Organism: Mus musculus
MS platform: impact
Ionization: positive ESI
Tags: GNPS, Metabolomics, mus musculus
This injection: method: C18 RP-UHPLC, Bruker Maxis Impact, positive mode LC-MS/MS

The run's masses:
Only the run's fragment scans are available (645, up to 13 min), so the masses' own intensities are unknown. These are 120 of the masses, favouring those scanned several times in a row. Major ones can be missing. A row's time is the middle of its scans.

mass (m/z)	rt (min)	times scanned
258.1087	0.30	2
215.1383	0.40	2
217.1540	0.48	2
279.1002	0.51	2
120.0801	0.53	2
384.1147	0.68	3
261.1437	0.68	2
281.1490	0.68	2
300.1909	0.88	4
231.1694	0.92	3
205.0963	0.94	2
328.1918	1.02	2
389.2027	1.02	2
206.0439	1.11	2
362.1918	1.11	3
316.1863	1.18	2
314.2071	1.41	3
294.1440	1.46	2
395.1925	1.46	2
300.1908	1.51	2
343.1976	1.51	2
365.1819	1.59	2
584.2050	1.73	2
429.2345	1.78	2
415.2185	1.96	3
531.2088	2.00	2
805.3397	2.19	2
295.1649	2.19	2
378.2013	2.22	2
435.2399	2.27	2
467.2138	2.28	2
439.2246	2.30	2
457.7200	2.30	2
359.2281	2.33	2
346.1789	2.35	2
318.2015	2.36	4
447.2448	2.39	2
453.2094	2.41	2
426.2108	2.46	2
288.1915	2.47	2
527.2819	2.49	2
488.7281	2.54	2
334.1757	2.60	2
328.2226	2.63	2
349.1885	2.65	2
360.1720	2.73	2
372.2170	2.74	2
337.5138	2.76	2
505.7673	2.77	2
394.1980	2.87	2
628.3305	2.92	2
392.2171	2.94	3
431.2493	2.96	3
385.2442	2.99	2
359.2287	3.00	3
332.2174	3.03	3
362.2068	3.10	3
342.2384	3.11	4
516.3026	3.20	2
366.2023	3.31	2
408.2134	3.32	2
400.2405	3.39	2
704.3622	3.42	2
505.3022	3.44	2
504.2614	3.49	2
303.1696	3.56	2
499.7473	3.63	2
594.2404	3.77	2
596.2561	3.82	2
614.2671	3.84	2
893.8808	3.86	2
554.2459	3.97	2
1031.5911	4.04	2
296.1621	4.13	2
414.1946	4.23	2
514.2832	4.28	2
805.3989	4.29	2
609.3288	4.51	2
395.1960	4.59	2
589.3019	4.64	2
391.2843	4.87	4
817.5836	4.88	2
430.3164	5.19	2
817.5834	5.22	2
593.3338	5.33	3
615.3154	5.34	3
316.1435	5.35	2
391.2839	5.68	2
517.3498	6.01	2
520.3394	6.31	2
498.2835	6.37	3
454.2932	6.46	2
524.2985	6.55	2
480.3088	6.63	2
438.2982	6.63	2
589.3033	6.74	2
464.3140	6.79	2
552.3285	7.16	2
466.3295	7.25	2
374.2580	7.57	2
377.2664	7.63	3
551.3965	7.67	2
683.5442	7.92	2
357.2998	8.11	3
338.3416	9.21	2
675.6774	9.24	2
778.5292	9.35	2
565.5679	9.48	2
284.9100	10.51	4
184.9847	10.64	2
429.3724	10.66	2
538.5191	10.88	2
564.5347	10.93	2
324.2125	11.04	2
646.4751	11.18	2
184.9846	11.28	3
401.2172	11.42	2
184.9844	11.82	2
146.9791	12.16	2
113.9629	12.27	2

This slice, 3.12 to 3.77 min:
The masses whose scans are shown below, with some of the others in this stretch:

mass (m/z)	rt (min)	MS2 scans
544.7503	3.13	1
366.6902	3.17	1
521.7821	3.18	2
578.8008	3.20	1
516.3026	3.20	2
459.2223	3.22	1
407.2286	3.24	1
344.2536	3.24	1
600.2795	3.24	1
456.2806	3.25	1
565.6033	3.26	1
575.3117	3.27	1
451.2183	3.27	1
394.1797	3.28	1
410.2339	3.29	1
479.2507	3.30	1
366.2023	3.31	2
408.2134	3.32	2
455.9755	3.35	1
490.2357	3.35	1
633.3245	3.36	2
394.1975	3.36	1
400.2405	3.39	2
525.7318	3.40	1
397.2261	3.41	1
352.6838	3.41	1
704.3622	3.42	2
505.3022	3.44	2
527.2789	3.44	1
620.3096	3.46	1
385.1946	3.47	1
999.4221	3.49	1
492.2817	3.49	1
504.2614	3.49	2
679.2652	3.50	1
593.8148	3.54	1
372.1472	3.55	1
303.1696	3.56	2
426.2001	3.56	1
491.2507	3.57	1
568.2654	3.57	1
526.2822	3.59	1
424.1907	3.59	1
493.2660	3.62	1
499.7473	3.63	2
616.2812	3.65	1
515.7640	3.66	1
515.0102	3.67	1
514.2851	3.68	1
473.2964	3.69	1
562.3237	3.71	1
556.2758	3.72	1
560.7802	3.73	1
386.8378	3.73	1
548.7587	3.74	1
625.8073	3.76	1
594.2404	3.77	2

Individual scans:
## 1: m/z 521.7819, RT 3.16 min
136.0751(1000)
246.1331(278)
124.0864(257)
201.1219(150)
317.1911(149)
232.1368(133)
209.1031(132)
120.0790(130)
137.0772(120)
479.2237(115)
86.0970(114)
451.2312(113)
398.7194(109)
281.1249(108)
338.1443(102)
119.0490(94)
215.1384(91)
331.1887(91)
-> Formula: undetermined. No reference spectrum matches.

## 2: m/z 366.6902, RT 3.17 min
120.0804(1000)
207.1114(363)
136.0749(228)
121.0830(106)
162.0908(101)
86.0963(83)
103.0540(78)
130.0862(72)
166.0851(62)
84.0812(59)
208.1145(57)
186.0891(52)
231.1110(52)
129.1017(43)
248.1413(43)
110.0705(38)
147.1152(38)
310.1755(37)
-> Small ions: 130.0862 C6H12NO2+, 103.0540 C8H7+, 86.0963 C5H12N+, 84.0812 C5H10N+. Formula: undetermined. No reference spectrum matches.

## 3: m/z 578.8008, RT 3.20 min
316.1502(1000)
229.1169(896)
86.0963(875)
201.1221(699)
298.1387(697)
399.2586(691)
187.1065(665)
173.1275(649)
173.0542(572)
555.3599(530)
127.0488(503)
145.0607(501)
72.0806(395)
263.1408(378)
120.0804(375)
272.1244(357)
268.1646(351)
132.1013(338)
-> Small ions: 173.0542 C6H9N2O4+, 127.0488 C5H7N2O2+, 86.0963 C5H12N+, 72.0806 C4H10N+. Possible markers: 86.0963 (leucine or isoleucine immonium). Formula: undetermined. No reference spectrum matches.

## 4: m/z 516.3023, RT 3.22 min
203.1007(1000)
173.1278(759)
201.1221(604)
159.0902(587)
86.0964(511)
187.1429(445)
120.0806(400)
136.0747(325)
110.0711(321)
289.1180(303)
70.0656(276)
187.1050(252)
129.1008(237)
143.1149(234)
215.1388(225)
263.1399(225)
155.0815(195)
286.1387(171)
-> Ion C23H42N5O8+, likely [M+H]+ of C23H41N5O8; structure open. This scan alone may not settle the call. (p = 0.88).
Peaks: 70.0656: C4H8N+; 86.0964: C5H12N+; 110.0711: C5H8N3+; 129.1008: C6H13N2O+; 136.0747: C8H10NO+; 155.0815: C7H11N2O2+; 159.0902: C10H11N2+; 173.1278: C8H17N2O2+; 187.1429: C9H19N2O2+; 201.1221: C9H17N2O3+; 215.1388: C10H19N2O3+; 263.1399: C17H17N3+•; 286.1387: C12H20N3O5+

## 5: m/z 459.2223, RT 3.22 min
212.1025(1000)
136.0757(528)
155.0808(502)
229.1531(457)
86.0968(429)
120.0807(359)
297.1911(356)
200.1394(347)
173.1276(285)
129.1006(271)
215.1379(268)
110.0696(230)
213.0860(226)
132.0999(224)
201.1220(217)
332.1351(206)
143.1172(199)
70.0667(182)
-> Small ions: 136.0757 C8H10NO+, 86.0968 C5H12N+. Possible markers: 136.0757 (tyrosine immonium), 86.0968 (leucine or isoleucine immonium). Formula: undetermined. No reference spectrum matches.

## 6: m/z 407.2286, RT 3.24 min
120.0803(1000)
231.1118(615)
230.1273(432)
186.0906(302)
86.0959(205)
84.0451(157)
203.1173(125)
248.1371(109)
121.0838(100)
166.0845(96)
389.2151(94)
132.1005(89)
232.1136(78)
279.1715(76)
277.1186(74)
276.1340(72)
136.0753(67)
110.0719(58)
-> Ion C20H31N4O5+, likely [M+H]+ of C20H30N4O5; structure open. (p = 0.99). Class: Polypeptides.
Peaks: 86.0959: C5H12N+; 132.1005: C6H14NO2+; 136.0753: C8H10NO+; 186.0906: C12H12NO+; 203.1173: C12H15N2O+; 230.1273: C13H16N3O+ loss of C7H15NO4; 231.1118: C13H15N2O2+ loss of C7H16N2O3; 248.1371: C13H18N3O2+ loss of C7H13NO3; 276.1340: C14H18N3O3+ loss of C6H13NO2; 277.1186: C14H17N2O4+ loss of C6H14N2O; 389.2151: C20H29N4O4+ loss of H2O
Ranked candidates for C20H30N4O5 [M+H]+: 0.10 Gln-Phe-Leu, CC(C)CC(NC(=O)C(Cc1ccccc1)NC(=O)C(N)CCC(N)=O)C(=O)O; 0.06 Gln-Phe-Ile, CCC(C)C(NC(=O)C(Cc1ccccc1)NC(=O)C(N)CCC(N)=O)C(=O)O; 0.84 not listed

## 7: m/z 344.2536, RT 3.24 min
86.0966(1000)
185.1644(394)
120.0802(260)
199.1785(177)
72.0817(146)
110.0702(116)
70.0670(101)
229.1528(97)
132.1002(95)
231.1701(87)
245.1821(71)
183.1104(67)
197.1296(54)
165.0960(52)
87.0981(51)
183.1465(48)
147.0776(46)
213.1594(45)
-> [M+H]+ of C17H33N3O4; a weak lead is Leu-Ile-Val, CCC(C)C(NC(=O)C(N)CC(C)C)C(=O)NC(C(=O)O)C(C)C or something close to it. (p = 0.51).
Peaks: 86.0966: C5H12N+; 110.0702: C5H8N3+; 185.1644: C10H21N2O+ loss of C7H13NO3; 199.1785: C11H23N2O+ loss of C6H11NO3; 213.1594: C11H21N2O2+ loss of C6H13NO2; 229.1528: C11H21N2O3+ loss of C6H13NO; 231.1701: C11H23N2O3+ loss of C6H11NO

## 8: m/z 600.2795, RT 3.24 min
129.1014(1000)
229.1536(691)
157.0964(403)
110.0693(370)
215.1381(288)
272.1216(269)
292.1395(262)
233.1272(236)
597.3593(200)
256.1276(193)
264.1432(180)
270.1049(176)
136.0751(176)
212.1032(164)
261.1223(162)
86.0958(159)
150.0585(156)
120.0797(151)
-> Small ions: 86.0958 C5H12N+. Possible markers: 86.0958 (leucine or isoleucine immonium). Formula: undetermined. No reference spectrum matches.

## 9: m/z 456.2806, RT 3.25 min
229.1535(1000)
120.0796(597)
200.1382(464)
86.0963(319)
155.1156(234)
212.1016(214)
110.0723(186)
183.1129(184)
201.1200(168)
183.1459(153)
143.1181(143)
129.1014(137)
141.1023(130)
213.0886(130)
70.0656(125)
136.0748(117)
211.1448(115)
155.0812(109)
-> Ion C21H38N5O6+, likely [M+H]+ of C21H37N5O6; structure open. (p = 0.88).
Peaks: 70.0656: C4H8N+; 86.0963: C5H12N+; 129.1014: C6H13N2O+; 136.0748: C8H10NO+; 141.1023: C7H13N2O+; 143.1181: C7H15N2O+; 155.0812: C7H11N2O2+; 183.1129: C9H15N2O2+; 200.1382: C9H18N3O2+; 212.1016: C9H14N3O3+; 213.0886: C12H11N3O+•; 229.1535: C11H21N2O3+

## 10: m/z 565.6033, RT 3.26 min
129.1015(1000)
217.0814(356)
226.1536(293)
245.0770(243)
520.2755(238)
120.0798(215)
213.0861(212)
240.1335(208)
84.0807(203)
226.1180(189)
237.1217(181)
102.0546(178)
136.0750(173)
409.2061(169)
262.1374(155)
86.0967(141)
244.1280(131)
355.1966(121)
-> Small ions: 102.0546 C4H8NO2+, 86.0967 C5H12N+, 84.0807 C5H10N+. Possible markers: 84.0807 (lysine or pipecolate immonium). Formula: undetermined. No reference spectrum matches.

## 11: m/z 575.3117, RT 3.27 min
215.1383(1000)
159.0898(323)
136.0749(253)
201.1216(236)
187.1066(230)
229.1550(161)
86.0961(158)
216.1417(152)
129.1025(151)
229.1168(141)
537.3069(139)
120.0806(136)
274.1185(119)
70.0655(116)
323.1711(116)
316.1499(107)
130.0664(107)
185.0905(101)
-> Small ions: 129.1025 C6H13N2O+, 86.0961 C5H12N+, 70.0655 C4H8N+. Possible markers: 86.0961 (leucine or isoleucine immonium). Formula: undetermined. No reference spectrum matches.

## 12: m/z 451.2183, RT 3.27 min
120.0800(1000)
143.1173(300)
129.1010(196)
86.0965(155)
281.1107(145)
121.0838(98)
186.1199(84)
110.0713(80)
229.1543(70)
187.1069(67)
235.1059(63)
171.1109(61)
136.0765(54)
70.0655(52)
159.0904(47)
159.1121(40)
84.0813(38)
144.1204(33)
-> Ion C21H31N4O7+, likely [M+H]+ of C21H30N4O7; structure open. (p = 0.94). Class: Polypeptides.
Peaks: 70.0655: C4H8N+; 86.0965: C5H12N+; 110.0713: C5H8N3+; 129.1010: C6H13N2O+; 143.1173: C7H15N2O+; 159.0904: C10H11N2+; 159.1121: C7H15N2O2+; 187.1069: C8H15N2O3+; 229.1543: C11H21N2O3+; 235.1059: C12H15N2O3+; 281.1107: C13H17N2O5+ loss of C8H14N2O2

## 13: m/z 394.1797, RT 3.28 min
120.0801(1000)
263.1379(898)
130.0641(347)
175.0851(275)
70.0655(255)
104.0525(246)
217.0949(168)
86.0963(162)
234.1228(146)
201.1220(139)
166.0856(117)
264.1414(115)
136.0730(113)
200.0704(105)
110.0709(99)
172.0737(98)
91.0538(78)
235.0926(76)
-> Ion C19H28N3O4S+, likely [M+H]+ of C19H27N3O4S; structure open. (p = 0.78).
Peaks: 70.0655: C4H8N+; 86.0963: C5H12N+; 91.0538: C7H7+; 104.0525: C4H10NS+; 110.0709: C5H8N3+; 130.0641: C9H8N+; 166.0856: C9H12NO2+; 175.0851: C10H11N2O+; 200.0704: C12H10NO2+ loss of C7H18N2O2S; 201.1220: C9H17N2O3+ loss of C10H11NOS; 217.0949: C12H13N2O2+ loss of C7H15NO2S; 234.1228: C12H16N3O2+ loss of C7H12O2S; 263.1379: C14H19N2O3+ loss of C5H9NOS
Ranked candidates for C19H27N3O4S [M+H]+: 0.47 Met-Pro-Phe, CSCCC(N)C(=O)N1CCCC1C(=O)NC(Cc1ccccc1)C(=O)O; 0.04 Met-Phe-Pro, CSCCC(N)C(=O)NC(Cc1ccccc1)C(=O)N1CCCC1C(=O)O; 0.49 not listed

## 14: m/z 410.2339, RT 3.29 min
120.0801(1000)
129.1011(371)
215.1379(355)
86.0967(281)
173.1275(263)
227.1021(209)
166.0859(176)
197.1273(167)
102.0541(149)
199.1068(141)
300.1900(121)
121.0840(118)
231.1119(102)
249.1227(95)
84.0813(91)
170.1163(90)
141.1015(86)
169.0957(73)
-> Small ions: 102.0541 C4H8NO2+, 86.0967 C5H12N+. Possible markers: 86.0967 (leucine or isoleucine immonium). Formula: undetermined. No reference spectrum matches.

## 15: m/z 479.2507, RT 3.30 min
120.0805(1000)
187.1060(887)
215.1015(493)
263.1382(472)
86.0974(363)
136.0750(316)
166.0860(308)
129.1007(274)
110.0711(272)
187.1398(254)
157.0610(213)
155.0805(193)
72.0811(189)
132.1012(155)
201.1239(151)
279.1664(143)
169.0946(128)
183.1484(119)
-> Small ions: 72.0811 C4H10N+. Formula: undetermined. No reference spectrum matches.

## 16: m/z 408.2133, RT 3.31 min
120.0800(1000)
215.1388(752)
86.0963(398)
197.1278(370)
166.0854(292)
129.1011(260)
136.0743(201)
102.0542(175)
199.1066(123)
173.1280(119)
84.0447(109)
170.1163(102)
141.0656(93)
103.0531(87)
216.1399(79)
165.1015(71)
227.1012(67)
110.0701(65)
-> [M+H]+ of C20H29N3O6; a weak lead is Glu-Leu-Phe, CC(C)CC(NC(=O)C(N)CCC(=O)O)C(=O)NC(Cc1ccccc1)C(=O)O or something close to it. (p = 0.58). Class: Polypeptides.
Peaks: 84.0447: C4H6NO+; 86.0963: C5H12N+; 102.0542: C4H8NO2+; 103.0531: C8H7+; 110.0701: C5H8N3+; 129.1011: C6H13N2O+; 136.0743: C8H10NO+; 141.0656: C6H9N2O2+; 165.1015: C9H13N2O+; 166.0854: C9H12NO2+; 170.1163: C9H16NO2+; 173.1280: C8H17N2O2+; 197.1278: C10H17N2O2+; 199.1066: C9H15N2O3+; 215.1388: C10H19N2O3+ loss of C10H11NO3; 227.1012: C10H15N2O4+ loss of C10H15NO2

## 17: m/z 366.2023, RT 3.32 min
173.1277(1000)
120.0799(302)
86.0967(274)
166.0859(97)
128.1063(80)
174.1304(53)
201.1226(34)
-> [M+H]+ of C18H27N3O5; a weak lead is Ser-Leu-Phe, CC(C)CC(NC(=O)C(N)CO)C(=O)NC(Cc1ccccc1)C(=O)O or something close to it. (p = 0.53). Class: Polypeptides.
Peaks: 86.0967: C5H12N+; 128.1063: C7H14NO+; 166.0859: C9H12NO2+; 173.1277: C8H17N2O2+ loss of C10H11NO3
Ranked candidates for C18H27N3O5 [M+H]+: 0.26 Ser-Leu-Phe, CC(C)CC(NC(=O)C(N)CO)C(=O)NC(Cc1ccccc1)C(=O)O; 0.07 Ser-Ile-Phe, CCC(C)C(NC(=O)C(N)CO)C(=O)NC(Cc1ccccc1)C(=O)O; 0.67 not listed

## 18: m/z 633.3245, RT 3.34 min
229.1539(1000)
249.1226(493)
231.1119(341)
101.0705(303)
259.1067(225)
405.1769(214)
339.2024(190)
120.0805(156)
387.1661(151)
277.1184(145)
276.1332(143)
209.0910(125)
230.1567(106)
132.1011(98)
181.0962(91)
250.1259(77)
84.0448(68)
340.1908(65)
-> Ion C30H45N6O9+, likely [M+H]+ of C30H44N6O9; structure open. (p = 0.98).
Peaks: 84.0448: C4H6NO+; 101.0705: C4H9N2O+; 132.1011: C6H14NO2+; 181.0962: C9H13N2O2+; 209.0910: C10H13N2O3+; 229.1539: C11H21N2O3+; 231.1119: C13H15N2O2+; 249.1226: C13H17N2O3+; 259.1067: C14H15N2O3+; 276.1332: C14H18N3O3+; 340.1908: C21H26NO3+

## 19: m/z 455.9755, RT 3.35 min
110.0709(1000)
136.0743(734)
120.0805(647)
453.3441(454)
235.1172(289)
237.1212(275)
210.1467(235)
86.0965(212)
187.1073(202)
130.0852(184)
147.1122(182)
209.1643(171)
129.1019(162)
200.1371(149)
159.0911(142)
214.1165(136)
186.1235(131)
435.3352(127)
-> Small ions: 159.0911 C10H11N2+, 147.1122 C6H15N2O2+, 129.1019 C6H13N2O+, 86.0965 C5H12N+. Possible markers: 86.0965 (leucine or isoleucine immonium). Formula: undetermined. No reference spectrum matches.

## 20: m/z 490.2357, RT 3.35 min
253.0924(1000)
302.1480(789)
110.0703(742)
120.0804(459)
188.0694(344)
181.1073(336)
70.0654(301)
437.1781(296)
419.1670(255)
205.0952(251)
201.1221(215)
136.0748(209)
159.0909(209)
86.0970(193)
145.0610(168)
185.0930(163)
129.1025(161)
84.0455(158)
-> Small ions: 159.0909 C10H11N2+, 129.1025 C6H13N2O+, 110.0703 C5H8N3+, 86.0970 C5H12N+, 70.0654 C4H8N+. Possible markers: 159.0909 (tryptophan immonium), 110.0703 (histidine immonium), 86.0970 (leucine or isoleucine immonium). Formula: undetermined. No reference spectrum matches.

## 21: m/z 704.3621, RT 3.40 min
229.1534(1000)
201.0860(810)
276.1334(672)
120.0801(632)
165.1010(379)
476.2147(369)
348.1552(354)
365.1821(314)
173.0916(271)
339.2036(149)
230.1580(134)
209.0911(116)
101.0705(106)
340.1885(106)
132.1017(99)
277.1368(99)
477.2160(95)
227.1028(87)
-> Ion C33H50N7O10+, likely [M+H]+ of C33H49N7O10; structure open. (p = 0.97). Class: Polypeptides.
Peaks: 101.0705: C4H9N2O+; 132.1017: C6H14NO2+; 165.1010: C9H13N2O+; 173.0916: C7H13N2O3+; 201.0860: C8H13N2O4+; 209.0911: C10H13N2O3+; 229.1534: C11H21N2O3+; 276.1334: C14H18N3O3+; 340.1885: C21H26NO3+

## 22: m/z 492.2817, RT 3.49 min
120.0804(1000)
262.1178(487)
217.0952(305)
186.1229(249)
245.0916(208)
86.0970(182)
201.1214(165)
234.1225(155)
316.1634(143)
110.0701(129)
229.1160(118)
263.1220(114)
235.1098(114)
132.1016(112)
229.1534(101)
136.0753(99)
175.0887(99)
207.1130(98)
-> Ion C24H38N5O6+, likely [M+H]+ of C24H37N5O6; structure open. (p = 0.92). Class: Polypeptides.
Peaks: 86.0970: C5H12N+; 110.0701: C5H8N3+; 132.1016: C6H14NO2+; 136.0753: C8H10NO+; 186.1229: C8H16N3O2+; 207.1130: C11H15N2O2+; 217.0952: C12H13N2O2+; 229.1534: C11H21N2O3+; 234.1225: C12H16N3O2+; 235.1098: C17H15O+; 245.0916: C13H13N2O3+; 262.1178: C13H16N3O3+; 316.1634: C17H22N3O3+ loss of C7H16N2O3
Ranked candidates for C24H37N5O6 [M+H]+: 0.09 CCC(C)C(NC(=O)C(NC(=O)C(CC(N)=O)NC(=O)C(N)Cc1ccccc1)C(C)C)C(=O)O (in silico); 0.07 CC(C)CC(NC(=O)C(NC(=O)C(CC(N)=O)NC(=O)C(N)Cc1ccccc1)C(C)C)C(=O)O (in silico); 0.84 not listed

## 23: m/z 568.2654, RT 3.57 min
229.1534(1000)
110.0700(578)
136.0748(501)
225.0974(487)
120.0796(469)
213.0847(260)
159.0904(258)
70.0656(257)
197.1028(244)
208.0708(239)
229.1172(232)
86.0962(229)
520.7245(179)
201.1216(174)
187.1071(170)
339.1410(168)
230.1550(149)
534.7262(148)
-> Small ions: 159.0904 C10H11N2+, 110.0700 C5H8N3+, 86.0962 C5H12N+, 70.0656 C4H8N+. Possible markers: 159.0904 (tryptophan immonium), 110.0700 (histidine immonium), 86.0962 (leucine or isoleucine immonium). Formula: undetermined. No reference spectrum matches.

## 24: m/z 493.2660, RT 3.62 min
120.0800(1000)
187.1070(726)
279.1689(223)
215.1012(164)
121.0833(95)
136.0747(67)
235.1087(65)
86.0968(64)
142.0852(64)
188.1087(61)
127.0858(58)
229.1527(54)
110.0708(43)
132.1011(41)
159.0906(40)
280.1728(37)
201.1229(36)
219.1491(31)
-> Ion C24H37N4O7+, likely [M+H]+ of C24H36N4O7; structure open. (p = 0.99). Class: Polypeptides.
Peaks: 86.0968: C5H12N+; 110.0708: C5H8N3+; 127.0858: C6H11N2O+; 132.1011: C6H14NO2+; 136.0747: C8H10NO+; 142.0852: C7H12NO2+; 187.1070: C8H15N2O3+; 215.1012: C9H15N2O4+; 229.1527: C11H21N2O3+; 279.1689: C15H23N2O3+
Ranked candidates for C24H36N4O7 [M+H]+: 0.07 CC(C)CC(NC(=O)C(Cc1ccccc1)NC(=O)C(NC(=O)C(N)CC(=O)O)C(C)C)C(=O)O (in silico); 0.03 CCC(C)C(NC(=O)C(Cc1ccccc1)NC(=O)C(NC(=O)C(N)CC(=O)O)C(C)C)C(=O)O (in silico); 0.90 not listed

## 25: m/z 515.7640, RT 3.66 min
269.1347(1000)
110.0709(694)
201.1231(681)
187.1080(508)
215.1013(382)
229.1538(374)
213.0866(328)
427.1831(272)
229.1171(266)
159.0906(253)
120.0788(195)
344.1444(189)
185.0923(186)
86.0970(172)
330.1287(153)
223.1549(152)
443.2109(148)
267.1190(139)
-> Small ions: 159.0906 C10H11N2+. Possible markers: 159.0906 (tryptophan immonium). Formula: undetermined. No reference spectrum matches.

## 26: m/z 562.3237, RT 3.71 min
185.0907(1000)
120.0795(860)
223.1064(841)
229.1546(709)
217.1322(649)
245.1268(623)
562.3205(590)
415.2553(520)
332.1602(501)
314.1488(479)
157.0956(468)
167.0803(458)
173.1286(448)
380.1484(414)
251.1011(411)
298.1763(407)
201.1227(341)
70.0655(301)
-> Ion C28H44N5O7+, likely [M+H]+ of C28H43N5O7; structure open. (p = 0.92). Class: Polypeptides.
Peaks: 70.0655: C4H8N+; 157.0956: C7H13N2O2+; 167.0803: C8H11N2O2+; 173.1286: C8H17N2O2+; 185.0907: C8H13N2O3+; 201.1227: C9H17N2O3+; 217.1322: C13H17N2O+; 223.1064: C11H15N2O3+; 229.1546: C11H21N2O3+; 245.1268: C14H17N2O2+; 251.1011: C12H15N2O4+; 314.1488: C17H20N3O3+; 562.3205: C28H44N5O7+ precursor
Ranked candidates for C28H43N5O7 [M+H]+: 0.07 CC(C)CC(NC(=O)C(CO)NC(=O)C1CCCN1C(=O)C(N)Cc1ccccc1)C(=O)NC(C(=O)O)C(C)C (in silico); 0.03 CCC(C)C(NC(=O)C(CO)NC(=O)C1CCCN1C(=O)C(N)Cc1ccccc1)C(=O)NC(C(=O)O)C(C)C (in silico); 0.90 not listed

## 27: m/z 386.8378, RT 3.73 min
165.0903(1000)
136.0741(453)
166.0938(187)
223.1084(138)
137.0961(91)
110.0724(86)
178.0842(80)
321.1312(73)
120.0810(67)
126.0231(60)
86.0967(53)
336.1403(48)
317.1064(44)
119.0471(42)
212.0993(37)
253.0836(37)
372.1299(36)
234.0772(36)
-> Small ions: 137.0961 C9H13O+, 86.0967 C5H12N+. Formula: undetermined. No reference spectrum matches.

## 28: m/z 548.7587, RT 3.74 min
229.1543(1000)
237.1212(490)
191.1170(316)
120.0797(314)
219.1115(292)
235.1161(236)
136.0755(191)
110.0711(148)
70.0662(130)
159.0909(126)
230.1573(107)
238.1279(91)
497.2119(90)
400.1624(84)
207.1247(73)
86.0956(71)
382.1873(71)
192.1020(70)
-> Small ions: 159.0909 C10H11N2+, 136.0755 C8H10NO+, 86.0956 C5H12N+. Possible markers: 136.0755 (tyrosine immonium). Formula: undetermined. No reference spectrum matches.

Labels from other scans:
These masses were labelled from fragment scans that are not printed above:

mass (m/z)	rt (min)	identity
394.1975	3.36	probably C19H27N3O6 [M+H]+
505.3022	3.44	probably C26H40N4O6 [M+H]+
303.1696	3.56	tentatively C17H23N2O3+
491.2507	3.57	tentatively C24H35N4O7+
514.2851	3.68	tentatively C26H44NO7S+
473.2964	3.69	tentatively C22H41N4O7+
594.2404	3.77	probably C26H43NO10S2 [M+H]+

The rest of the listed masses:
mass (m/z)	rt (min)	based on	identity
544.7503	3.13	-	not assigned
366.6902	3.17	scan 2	not assigned
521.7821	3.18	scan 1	not assigned
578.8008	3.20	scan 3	not assigned
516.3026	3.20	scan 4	probably C23H41N5O8 [M+H]+
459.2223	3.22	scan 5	not assigned
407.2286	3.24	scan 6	probably C20H30N4O5 [M+H]+
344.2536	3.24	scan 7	tentatively Leu-Ile-Val or an isomer, C17H33N3O4 [M+H]+
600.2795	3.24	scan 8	not assigned
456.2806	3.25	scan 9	probably C21H37N5O6 [M+H]+
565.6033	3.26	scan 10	not assigned
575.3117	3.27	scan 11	not assigned
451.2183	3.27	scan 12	probably C21H30N4O7 [M+H]+
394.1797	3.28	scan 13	probably C19H27N3O4S [M+H]+
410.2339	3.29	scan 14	not assigned
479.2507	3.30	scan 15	not assigned
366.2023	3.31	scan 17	tentatively Ser-Leu-Phe or an isomer, C18H27N3O5 [M+H]+
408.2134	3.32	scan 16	tentatively Glu-Leu-Phe or an isomer, C20H29N3O6 [M+H]+
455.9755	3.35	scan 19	not assigned
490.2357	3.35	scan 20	not assigned
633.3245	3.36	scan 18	probably C30H44N6O9 [M+H]+
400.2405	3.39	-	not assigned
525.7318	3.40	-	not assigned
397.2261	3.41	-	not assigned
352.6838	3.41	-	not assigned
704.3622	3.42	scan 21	probably C33H49N7O10 [M+H]+
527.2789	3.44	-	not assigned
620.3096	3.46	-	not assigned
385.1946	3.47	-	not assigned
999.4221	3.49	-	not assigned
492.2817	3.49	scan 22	probably C24H37N5O6 [M+H]+
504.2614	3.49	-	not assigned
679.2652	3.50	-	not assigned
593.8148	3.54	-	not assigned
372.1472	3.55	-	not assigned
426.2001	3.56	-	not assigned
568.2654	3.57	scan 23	not assigned
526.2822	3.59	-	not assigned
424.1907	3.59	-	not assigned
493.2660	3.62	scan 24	probably C24H36N4O7 [M+H]+
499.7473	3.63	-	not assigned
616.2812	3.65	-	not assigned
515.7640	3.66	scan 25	not assigned
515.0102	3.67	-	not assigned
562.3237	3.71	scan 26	probably C28H43N5O7 [M+H]+
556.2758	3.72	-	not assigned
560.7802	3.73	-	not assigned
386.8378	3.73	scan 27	not assigned
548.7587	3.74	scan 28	not assigned
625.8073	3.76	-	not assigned